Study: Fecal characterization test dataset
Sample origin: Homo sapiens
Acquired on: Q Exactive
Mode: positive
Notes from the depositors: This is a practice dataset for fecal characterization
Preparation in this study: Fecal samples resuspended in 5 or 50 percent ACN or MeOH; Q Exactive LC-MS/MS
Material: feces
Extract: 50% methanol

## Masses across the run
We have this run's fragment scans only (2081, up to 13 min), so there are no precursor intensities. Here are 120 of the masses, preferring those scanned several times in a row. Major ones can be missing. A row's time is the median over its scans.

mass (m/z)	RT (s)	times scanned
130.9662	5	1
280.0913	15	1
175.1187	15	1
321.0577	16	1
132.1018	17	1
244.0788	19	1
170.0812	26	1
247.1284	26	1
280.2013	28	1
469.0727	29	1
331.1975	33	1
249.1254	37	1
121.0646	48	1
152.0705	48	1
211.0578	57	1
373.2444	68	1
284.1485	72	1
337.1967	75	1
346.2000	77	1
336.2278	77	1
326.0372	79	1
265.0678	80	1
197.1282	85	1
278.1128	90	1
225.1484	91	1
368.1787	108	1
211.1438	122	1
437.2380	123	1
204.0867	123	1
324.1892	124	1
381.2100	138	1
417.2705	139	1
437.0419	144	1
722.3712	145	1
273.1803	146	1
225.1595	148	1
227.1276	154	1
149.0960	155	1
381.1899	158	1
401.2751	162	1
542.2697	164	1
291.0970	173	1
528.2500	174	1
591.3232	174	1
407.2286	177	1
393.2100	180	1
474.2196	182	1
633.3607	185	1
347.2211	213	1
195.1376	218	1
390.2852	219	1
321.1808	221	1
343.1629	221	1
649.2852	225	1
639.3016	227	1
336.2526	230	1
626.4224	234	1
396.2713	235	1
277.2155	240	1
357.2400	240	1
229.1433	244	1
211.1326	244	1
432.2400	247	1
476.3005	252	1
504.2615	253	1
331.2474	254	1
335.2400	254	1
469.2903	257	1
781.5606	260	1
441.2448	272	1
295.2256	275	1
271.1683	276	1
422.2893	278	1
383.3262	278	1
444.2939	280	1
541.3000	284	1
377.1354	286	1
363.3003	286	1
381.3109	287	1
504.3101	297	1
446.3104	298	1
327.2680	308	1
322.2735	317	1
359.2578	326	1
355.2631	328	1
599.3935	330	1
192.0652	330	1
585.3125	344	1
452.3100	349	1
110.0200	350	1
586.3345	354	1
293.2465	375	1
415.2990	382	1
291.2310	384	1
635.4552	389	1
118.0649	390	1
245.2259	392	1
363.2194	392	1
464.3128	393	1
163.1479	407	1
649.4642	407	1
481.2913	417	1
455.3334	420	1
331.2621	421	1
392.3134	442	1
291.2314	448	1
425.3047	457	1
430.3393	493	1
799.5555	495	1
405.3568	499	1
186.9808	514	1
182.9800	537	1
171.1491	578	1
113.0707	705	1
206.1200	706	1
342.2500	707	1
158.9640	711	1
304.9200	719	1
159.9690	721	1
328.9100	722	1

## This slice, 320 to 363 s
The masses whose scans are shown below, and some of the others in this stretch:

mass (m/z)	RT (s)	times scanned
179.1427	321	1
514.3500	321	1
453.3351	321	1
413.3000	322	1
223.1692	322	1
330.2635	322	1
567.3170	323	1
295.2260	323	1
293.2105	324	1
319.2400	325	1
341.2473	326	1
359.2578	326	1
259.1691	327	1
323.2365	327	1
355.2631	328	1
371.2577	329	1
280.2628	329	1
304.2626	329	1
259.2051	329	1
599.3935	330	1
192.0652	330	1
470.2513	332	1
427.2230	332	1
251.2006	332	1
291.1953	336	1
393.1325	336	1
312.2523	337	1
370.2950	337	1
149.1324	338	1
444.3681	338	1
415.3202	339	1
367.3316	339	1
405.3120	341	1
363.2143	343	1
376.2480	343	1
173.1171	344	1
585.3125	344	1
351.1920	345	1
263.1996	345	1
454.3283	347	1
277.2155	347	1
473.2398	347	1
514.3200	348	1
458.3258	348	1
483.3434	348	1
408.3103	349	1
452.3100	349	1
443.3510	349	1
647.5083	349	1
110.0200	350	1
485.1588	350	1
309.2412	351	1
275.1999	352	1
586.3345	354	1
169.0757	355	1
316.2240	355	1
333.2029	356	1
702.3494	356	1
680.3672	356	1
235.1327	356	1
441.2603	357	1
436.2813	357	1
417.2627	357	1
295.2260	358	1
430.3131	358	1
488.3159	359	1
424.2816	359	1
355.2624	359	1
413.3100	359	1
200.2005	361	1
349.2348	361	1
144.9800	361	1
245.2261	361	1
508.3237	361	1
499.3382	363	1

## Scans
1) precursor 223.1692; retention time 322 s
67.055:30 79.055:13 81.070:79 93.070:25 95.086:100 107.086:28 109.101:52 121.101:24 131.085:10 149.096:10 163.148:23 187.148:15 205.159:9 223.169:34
Composition C14H23O2+; not identified further. (p = 1.00).
Peak formulas, by exact mass:
- 223.169 = C14H23O2+ precursor
- 205.159 = C14H21O+
- 187.148 = C14H19+
- 163.148 = C12H19+
- 149.096 = C10H13O+
- 121.101 = C9H13+
- 109.101 = C8H13+
- 107.086 = C8H11+
- 95.086 = C7H11+
- 93.070 = C7H9+
- 81.070 = C6H9+
- 79.055 = C6H7+
- 67.055 = C5H7+

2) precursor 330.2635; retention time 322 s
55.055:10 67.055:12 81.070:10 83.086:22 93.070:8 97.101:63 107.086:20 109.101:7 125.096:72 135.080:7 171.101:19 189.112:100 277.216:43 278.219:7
Likely formula C18H32O4 ([M+NH4]+, ion C18H36NO4+). (p = 0.97). Class: Fatty Acyls.
Peak formulas, by exact mass:
- 277.216 = C18H29O2+
- 189.112 = C9H17O4+
- 171.101 = C9H15O3+
- 135.080 = C9H11O+
- 125.096 = C8H13O+
- 109.101 = C8H13+
- 107.086 = C8H11+
- 97.101 = C7H13+
- 93.070 = C7H9+
- 83.086 = C6H11+
- 81.070 = C6H9+
- 67.055 = C5H7+
- 55.055 = C4H7+

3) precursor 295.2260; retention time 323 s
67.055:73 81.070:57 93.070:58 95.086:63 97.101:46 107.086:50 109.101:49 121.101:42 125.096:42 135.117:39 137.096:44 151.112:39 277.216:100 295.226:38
Comes out with scan 2, and together they fit one molecule, C18H32O4, as [M+NH4]+ there and [M+H-H2O]+ here. So this ion is probably C18H31O3+.
Peak formulas, by exact mass:
- 295.226 = C18H31O3+ precursor
- 277.216 = C18H29O2+
- 151.112 = C10H15O+
- 137.096 = C9H13O+
- 135.117 = C10H15+
- 125.096 = C8H13O+
- 121.101 = C9H13+
- 109.101 = C8H13+
- 107.086 = C8H11+
- 97.101 = C7H13+
- 95.086 = C7H11+
- 93.070 = C7H9+
- 81.070 = C6H9+
- 67.055 = C5H7+

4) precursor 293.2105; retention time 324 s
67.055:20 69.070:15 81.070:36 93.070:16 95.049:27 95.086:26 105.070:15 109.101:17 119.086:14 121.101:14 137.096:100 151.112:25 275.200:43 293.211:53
Composition C18H29O3+; not identified further. (p = 1.00).
Peak formulas, by exact mass:
- 293.211 = C18H29O3+ precursor
- 275.200 = C18H27O2+
- 151.112 = C10H15O+
- 137.096 = C9H13O+
- 121.101 = C9H13+
- 119.086 = C9H11+
- 109.101 = C8H13+
- 105.070 = C8H9+
- 95.086 = C7H11+
- 95.049 = C6H7O+
- 93.070 = C7H9+
- 81.070 = C6H9+
- 69.070 = C5H9+
- 67.055 = C5H7+

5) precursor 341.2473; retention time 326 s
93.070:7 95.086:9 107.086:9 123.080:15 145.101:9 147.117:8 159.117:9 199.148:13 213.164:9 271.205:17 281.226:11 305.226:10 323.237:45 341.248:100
Composition C23H33O2+; not identified further. (p = 0.99). Class: Steroids and steroid derivatives.
Peak formulas, by exact mass:
- 341.248 = C23H33O2+ precursor
- 323.237 = C23H31O+
- 305.226 = C23H29+
- 281.226 = C21H29+
- 271.205 = C19H27O+
- 213.164 = C16H21+
- 199.148 = C15H19+
- 159.117 = C12H15+
- 147.117 = C11H15+
- 145.101 = C11H13+
- 123.080 = C8H11O+
- 107.086 = C8H11+
- 95.086 = C7H11+
- 93.070 = C7H9+

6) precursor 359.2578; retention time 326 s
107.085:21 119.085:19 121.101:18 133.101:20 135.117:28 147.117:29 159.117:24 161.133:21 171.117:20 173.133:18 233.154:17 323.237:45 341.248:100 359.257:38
Composition C23H35O3+; not identified further. (p = 0.99). Class: Steroids and steroid derivatives.
Peak formulas, by exact mass:
- 359.257 = C23H35O3+ precursor
- 341.248 = C23H33O2+
- 323.237 = C23H31O+
- 233.154 = C15H21O2+
- 173.133 = C13H17+
- 171.117 = C13H15+
- 161.133 = C12H17+
- 159.117 = C12H15+
- 147.117 = C11H15+
- 135.117 = C10H15+
- 133.101 = C10H13+
- 121.101 = C9H13+
- 119.085 = C9H11+
- 107.085 = C8H11+

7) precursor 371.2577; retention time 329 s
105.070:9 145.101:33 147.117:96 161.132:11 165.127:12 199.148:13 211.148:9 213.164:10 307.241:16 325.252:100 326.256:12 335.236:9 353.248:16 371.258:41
Composition C24H35O3+; not identified further. (p = 1.00). Class: Steroids and steroid derivatives.
Peak formulas, by exact mass:
- 371.258 = C24H35O3+ precursor
- 353.248 = C24H33O2+
- 335.236 = C24H31O+
- 325.252 = C23H33O+
- 307.241 = C23H31+
- 213.164 = C16H21+
- 211.148 = C16H19+
- 199.148 = C15H19+
- 165.127 = C11H17O+
- 161.132 = C12H17+
- 147.117 = C11H15+
- 145.101 = C11H13+
- 105.070 = C8H9+

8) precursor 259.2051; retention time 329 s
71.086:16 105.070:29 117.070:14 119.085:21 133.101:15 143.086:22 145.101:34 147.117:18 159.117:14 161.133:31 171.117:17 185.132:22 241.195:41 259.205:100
Composition C18H27O+; not identified further. (p = 1.00). Class: Fatty Acyls.
Peak formulas, by exact mass:
- 259.205 = C18H27O+ precursor
- 241.195 = C18H25+
- 185.132 = C14H17+
- 171.117 = C13H15+
- 161.133 = C12H17+
- 159.117 = C12H15+
- 147.117 = C11H15+
- 145.101 = C11H13+
- 143.086 = C11H11+
- 133.101 = C10H13+
- 119.085 = C9H11+
- 117.070 = C9H9+
- 105.070 = C8H9+
- 71.086 = C5H11+

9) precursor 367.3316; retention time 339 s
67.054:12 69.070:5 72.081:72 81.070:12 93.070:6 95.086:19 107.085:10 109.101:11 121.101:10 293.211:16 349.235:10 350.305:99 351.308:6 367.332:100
Tentatively the lipid FA 18:2;O amide of putrescine (C22H42N2O2, [M+H]+). (p = 0.68).
Peak formulas, by exact mass:
- 367.332 = C22H43N2O2+ precursor
- 350.305 = C22H40NO2+
- 121.101 = C9H13+
- 109.101 = C8H13+
- 107.085 = C8H11+
- 95.086 = C7H11+
- 93.070 = C7H9+
- 81.070 = C6H9+
- 72.081 = C4H10N+
- 69.070 = C5H9+
- 67.054 = C5H7+

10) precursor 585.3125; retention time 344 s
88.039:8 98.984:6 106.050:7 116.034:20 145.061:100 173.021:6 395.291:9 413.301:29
Likely formula C25H49N2O11P ([M+H]+, ion C25H50N2O11P+). (p = 0.74). Class: Carboxylic acids and derivatives.
Peak formulas, by exact mass:
- 413.301 = C22H41N2O5+
- 173.021 = C3H10O6P+
- 145.061 = C5H9N2O3+
- 116.034 = C4H6NO3+
- 106.050 = C3H8NO3+
- 98.984 = H4O4P+
- 88.039 = C3H6NO2+
Candidates for C25H49N2O11P [M+H]+, with the chance of each:
- 15% CC(C)CCCCCCCCCCCC(O)CC(=O)NCC(=O)NC(COP(=O)(O)OCC(O)CO)C(=O)O (in silico)
- 85% other

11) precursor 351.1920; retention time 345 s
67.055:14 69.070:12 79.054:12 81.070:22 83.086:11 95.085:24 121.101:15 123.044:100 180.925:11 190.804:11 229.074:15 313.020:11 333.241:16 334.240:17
Tentative composition C21H28NaO3+. (p = 0.65).
Peak formulas, by exact mass:
- 123.044 = C7H7O2+
- 121.101 = C9H13+
- 95.085 = C7H11+
- 83.086 = C6H11+
- 81.070 = C6H9+
- 79.054 = C6H7+
- 69.070 = C5H9+
- 67.055 = C5H7+

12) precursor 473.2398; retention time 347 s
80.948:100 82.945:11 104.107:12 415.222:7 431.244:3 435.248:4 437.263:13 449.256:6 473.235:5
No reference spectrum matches. No confident formula. Losses from the precursor: HCl to 437.263. Fragments with one fitting formula: 104.107 C5H14NO+.

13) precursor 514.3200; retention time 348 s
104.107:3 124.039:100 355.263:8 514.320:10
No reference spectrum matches. Tentative formulas, best first: C27H48NO6S+, score 0.62. The first would be C27H47NO6S as [M+H]+. Under C27H48NO6S+: peaks explained: 355.263 C24H35O2+, 124.039 C6H6NO2+.

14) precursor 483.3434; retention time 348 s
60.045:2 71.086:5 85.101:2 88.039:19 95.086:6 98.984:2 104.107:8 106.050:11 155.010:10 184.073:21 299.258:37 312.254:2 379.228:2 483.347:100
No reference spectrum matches. No confident formula. Fragments with one fitting formula: 106.050 C3H8NO3+, 104.107 C5H14NO+, 95.086 C7H11+, 88.039 C3H6NO2+, 85.101 C6H13+, 71.086 C5H11+, 60.045 C2H6NO+.

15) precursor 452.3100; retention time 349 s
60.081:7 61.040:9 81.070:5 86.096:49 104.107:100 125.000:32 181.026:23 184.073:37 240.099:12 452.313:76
Likely formula C22H46NO6P ([M+H]+, ion C22H47NO6P+). (p = 0.97). Class: Glycerophospholipids.
Peak formulas, by exact mass:
- 452.313 = C22H47NO6P+ precursor
- 240.099 = C8H19NO5P+
- 184.073 = C5H15NO4P+
- 181.026 = C5H10O5P+
- 125.000 = C2H6O4P+
- 104.107 = C5H14NO+
- 86.096 = C5H12N+
- 81.070 = C6H9+
- 60.081 = C3H10N+

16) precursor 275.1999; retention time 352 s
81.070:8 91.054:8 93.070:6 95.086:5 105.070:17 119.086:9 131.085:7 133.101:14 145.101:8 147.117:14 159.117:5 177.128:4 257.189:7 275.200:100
Composition C18H27O2+; not identified further. (p = 1.00). Class: Fatty Acyls.
Peak formulas, by exact mass:
- 275.200 = C18H27O2+ precursor
- 257.189 = C18H25O+
- 177.128 = C12H17O+
- 159.117 = C12H15+
- 147.117 = C11H15+
- 145.101 = C11H13+
- 133.101 = C10H13+
- 131.085 = C10H11+
- 119.086 = C9H11+
- 105.070 = C8H9+
- 95.086 = C7H11+
- 93.070 = C7H9+
- 91.054 = C7H7+
- 81.070 = C6H9+

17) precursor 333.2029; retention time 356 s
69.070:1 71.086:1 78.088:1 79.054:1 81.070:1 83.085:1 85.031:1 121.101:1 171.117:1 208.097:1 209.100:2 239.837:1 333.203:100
Likely formula C18H30O4 ([M+Na]+, ion C18H30NaO4+). Another ion of the same compound would help confirm this. (p = 0.77).
Peak formulas, by exact mass:
- 333.203 = C18H30NaO4+ precursor
- 171.117 = C13H15+
- 121.101 = C9H13+
- 83.085 = C6H11+
- 81.070 = C6H9+
- 79.054 = C6H7+
- 71.086 = C5H11+
- 69.070 = C5H9+

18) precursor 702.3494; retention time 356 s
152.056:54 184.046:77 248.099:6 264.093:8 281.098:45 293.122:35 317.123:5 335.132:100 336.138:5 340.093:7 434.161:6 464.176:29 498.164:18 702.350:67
Likely formula C33H53N5O8S ([M+Na]+, ion C33H53N5NaO8S+). (p = 0.75).
Peak formulas, by exact mass:
- 702.350 = C33H53N5NaO8S+ precursor
- 264.093 = C7H14N5O6+

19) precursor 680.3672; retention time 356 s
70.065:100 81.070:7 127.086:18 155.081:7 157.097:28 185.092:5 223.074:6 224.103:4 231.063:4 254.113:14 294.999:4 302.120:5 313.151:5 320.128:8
Appears at about the same time as scan 18, and together they fit one molecule, C33H53N5O8S, as [M+Na]+ there and [M+H]+ here. So this ion is probably C33H54N5O8S+.
Peak formulas, by exact mass:
- 313.151 = C13H21N4O5+
- 302.120 = C17H20NO2S+
- 254.113 = C11H16N3O4+
- 224.103 = C10H14N3O3+
- 185.092 = C8H13N2O3+
- 157.097 = C7H13N2O2+
- 155.081 = C7H11N2O2+
- 127.086 = C6H11N2O+
- 81.070 = C6H9+
- 70.065 = C4H8N+

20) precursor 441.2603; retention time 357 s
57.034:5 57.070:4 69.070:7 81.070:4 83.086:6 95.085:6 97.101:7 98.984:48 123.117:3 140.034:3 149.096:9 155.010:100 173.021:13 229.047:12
Tentatively the lipid LPG O-14:1 (C20H41O8P, [M+H]+). (p = 0.63).
Peak formulas, by exact mass:
- 229.047 = C6H14O7P+
- 173.021 = C3H10O6P+
- 155.010 = C3H8O5P+
- 149.096 = C10H13O+
- 98.984 = H4O4P+
- 97.101 = C7H13+
- 95.085 = C7H11+
- 83.086 = C6H11+
- 69.070 = C5H9+
- 57.070 = C4H9+
- 57.034 = C3H5O+

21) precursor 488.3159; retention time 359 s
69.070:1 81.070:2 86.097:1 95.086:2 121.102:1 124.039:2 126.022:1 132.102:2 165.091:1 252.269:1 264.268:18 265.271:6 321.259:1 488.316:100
Likely formula C27H47NO3S ([M+Na]+, ion C27H47NNaO3S+). (p = 0.79). Class: Steroids and steroid derivatives. Another ion of the same compound would help confirm this.
Peak formulas, by exact mass:
- 488.316 = C27H47NNaO3S+ precursor
- 264.268 = C18H34N+
- 252.269 = C17H34N+
- 165.091 = C10H13O2+
- 132.102 = C6H14NO2+
- 126.022 = C2H8NO3S+
- 124.039 = C6H6NO2+
- 121.102 = C9H13+
- 95.086 = C7H11+
- 86.097 = C5H12N+
- 81.070 = C6H9+
- 69.070 = C5H9+

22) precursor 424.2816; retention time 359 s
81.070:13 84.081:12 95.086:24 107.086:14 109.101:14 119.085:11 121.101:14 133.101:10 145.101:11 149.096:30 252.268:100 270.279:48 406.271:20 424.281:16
Tentatively the lipid LPE O-15:1 (C20H42NO6P, [M+H]+). This scan alone may not settle the call. (p = 0.67).
Peak formulas, by exact mass:
- 424.281 = C20H43NO6P+ precursor
- 406.271 = C20H41NO5P+
- 270.279 = C17H36NO+
- 252.268 = C17H34N+
- 149.096 = C10H13O+
- 145.101 = C11H13+
- 133.101 = C10H13+
- 121.101 = C9H13+
- 119.085 = C9H11+
- 109.101 = C8H13+
- 107.086 = C8H11+
- 95.086 = C7H11+
- 84.081 = C5H10N+
- 81.070 = C6H9+

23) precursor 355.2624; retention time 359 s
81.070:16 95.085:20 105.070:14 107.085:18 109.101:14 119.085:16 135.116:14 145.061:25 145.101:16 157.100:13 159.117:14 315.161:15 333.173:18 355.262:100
Composition C24H35O2+; not identified further. (p = 0.99). Class: Steroids and steroid derivatives.
Peak formulas, by exact mass:
- 355.262 = C24H35O2+ precursor
- 159.117 = C12H15+
- 157.100 = C12H13+
- 145.101 = C11H13+
- 135.116 = C10H15+
- 119.085 = C9H11+
- 109.101 = C8H13+
- 107.085 = C8H11+
- 105.070 = C8H9+
- 95.085 = C7H11+
- 81.070 = C6H9+

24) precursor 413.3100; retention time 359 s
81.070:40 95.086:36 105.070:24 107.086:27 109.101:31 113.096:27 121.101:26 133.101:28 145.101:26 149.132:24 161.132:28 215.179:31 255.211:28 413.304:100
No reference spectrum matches. No confident formula. Fragments with one fitting formula: 161.132 C12H17+, 149.132 C11H17+, 145.101 C11H13+, 133.101 C10H13+, 121.101 C9H13+, 113.096 C7H13O+, 109.101 C8H13+, 107.086 C8H11+, 105.070 C8H9+, 95.086 C7H11+, 81.070 C6H9+.

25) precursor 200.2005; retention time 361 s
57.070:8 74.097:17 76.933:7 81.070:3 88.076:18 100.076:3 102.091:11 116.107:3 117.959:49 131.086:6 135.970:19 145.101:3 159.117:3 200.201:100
Likely formula C12H25NO ([M+H]+, ion C12H26NO+).

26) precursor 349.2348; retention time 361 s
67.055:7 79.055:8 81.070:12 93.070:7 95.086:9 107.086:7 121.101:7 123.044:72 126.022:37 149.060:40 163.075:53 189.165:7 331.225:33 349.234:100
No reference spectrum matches. Tentative formulas, best first: C19H34NaO4+, score 0.13. Losses from the precursor: H2O to 331.225. Fragments with one fitting formula: 123.044 C7H7O2+, 121.101 C9H13+, 107.086 C8H11+, 95.086 C7H11+, 93.070 C7H9+, 81.070 C6H9+, 79.055 C6H7+, 67.055 C5H7+.

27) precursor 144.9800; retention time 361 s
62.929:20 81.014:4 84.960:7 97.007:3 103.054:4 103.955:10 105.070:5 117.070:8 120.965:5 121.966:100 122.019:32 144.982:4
Likely inorganic or metal-containing ion. (p = 0.80)

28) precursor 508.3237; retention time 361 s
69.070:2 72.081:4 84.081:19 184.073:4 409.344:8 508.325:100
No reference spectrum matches. No confident formula. Fragments with one fitting formula: 84.081 C5H10N+, 72.081 C4H10N+, 69.070 C5H9+.

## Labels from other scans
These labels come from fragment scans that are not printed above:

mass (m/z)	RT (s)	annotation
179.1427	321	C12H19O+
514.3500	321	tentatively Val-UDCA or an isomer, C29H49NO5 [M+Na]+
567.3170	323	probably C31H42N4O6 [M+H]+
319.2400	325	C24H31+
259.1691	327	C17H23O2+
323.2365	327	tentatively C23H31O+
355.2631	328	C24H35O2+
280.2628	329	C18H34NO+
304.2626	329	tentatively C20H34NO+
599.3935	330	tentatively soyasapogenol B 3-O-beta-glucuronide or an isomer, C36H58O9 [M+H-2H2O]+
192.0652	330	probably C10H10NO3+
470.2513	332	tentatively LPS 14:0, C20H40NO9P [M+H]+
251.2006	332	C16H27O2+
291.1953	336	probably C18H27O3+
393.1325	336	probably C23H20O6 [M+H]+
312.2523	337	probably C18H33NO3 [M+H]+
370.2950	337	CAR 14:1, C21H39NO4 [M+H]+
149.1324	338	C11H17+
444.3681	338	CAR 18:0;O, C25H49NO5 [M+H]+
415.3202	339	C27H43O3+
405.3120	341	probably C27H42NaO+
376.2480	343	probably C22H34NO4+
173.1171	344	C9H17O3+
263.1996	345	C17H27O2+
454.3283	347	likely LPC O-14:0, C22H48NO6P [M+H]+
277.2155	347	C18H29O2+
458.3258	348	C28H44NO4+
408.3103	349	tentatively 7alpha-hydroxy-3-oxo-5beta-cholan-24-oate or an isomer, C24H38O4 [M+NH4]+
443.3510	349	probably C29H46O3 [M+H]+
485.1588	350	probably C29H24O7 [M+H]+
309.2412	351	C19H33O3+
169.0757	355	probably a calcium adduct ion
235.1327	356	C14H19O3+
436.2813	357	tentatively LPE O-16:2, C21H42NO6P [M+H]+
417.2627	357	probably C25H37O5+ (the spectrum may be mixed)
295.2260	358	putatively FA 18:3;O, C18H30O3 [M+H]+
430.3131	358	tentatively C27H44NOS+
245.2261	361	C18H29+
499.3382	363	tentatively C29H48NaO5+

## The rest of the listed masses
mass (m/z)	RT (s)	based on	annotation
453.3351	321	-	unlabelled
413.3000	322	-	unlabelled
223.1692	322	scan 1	C14H23O2+
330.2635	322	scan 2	probably C18H32O4 [M+NH4]+
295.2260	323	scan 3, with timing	probably [M+H-H2O]+ of the molecule that gives 330.2635 (C18H32O4)
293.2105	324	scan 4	C18H29O3+
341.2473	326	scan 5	C23H33O2+
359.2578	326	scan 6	C23H35O3+
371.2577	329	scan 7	C24H35O3+
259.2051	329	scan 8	C18H27O+
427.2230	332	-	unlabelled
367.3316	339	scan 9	tentatively FA 18:2;O amide of putrescine, C22H42N2O2 [M+H]+
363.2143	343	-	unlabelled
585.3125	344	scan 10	probably C25H49N2O11P [M+H]+
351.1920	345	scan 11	tentatively C21H28NaO3+
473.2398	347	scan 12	unlabelled
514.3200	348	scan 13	unlabelled
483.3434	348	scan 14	unlabelled
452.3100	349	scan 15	probably C22H46NO6P [M+H]+
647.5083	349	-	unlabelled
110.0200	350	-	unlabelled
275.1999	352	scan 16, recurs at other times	C18H27O2+ (perhaps background, or a peak's tail)
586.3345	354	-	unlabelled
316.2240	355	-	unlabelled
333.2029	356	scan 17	probably C18H30O4 [M+Na]+
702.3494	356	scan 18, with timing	probably [M+Na]+ of the molecule that gives 680.3672 (C33H53N5O8S)
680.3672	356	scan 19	probably C33H53N5O8S [M+H]+
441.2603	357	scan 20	tentatively LPG O-14:1, C20H41O8P [M+H]+
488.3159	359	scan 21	probably C27H47NO3S [M+Na]+
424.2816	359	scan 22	tentatively LPE O-15:1, C20H42NO6P [M+H]+
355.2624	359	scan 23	C24H35O2+
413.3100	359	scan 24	unlabelled
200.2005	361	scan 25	probably C12H25NO [M+H]+
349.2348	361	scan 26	unlabelled
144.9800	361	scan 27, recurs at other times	probably an inorganic or metal-containing ion (perhaps background, or a peak's tail)
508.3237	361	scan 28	unlabelled

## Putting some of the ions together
- At 322 s, 2 masses probably come from one molecule, C18H32O4: 330.2635 [M+NH4]+ and 295.2260 [M+H-H2O]+.
- At 356 s, 2 masses probably come from one molecule, C33H53N5O8S: 680.3672 [M+H]+ and 702.3494 [M+Na]+.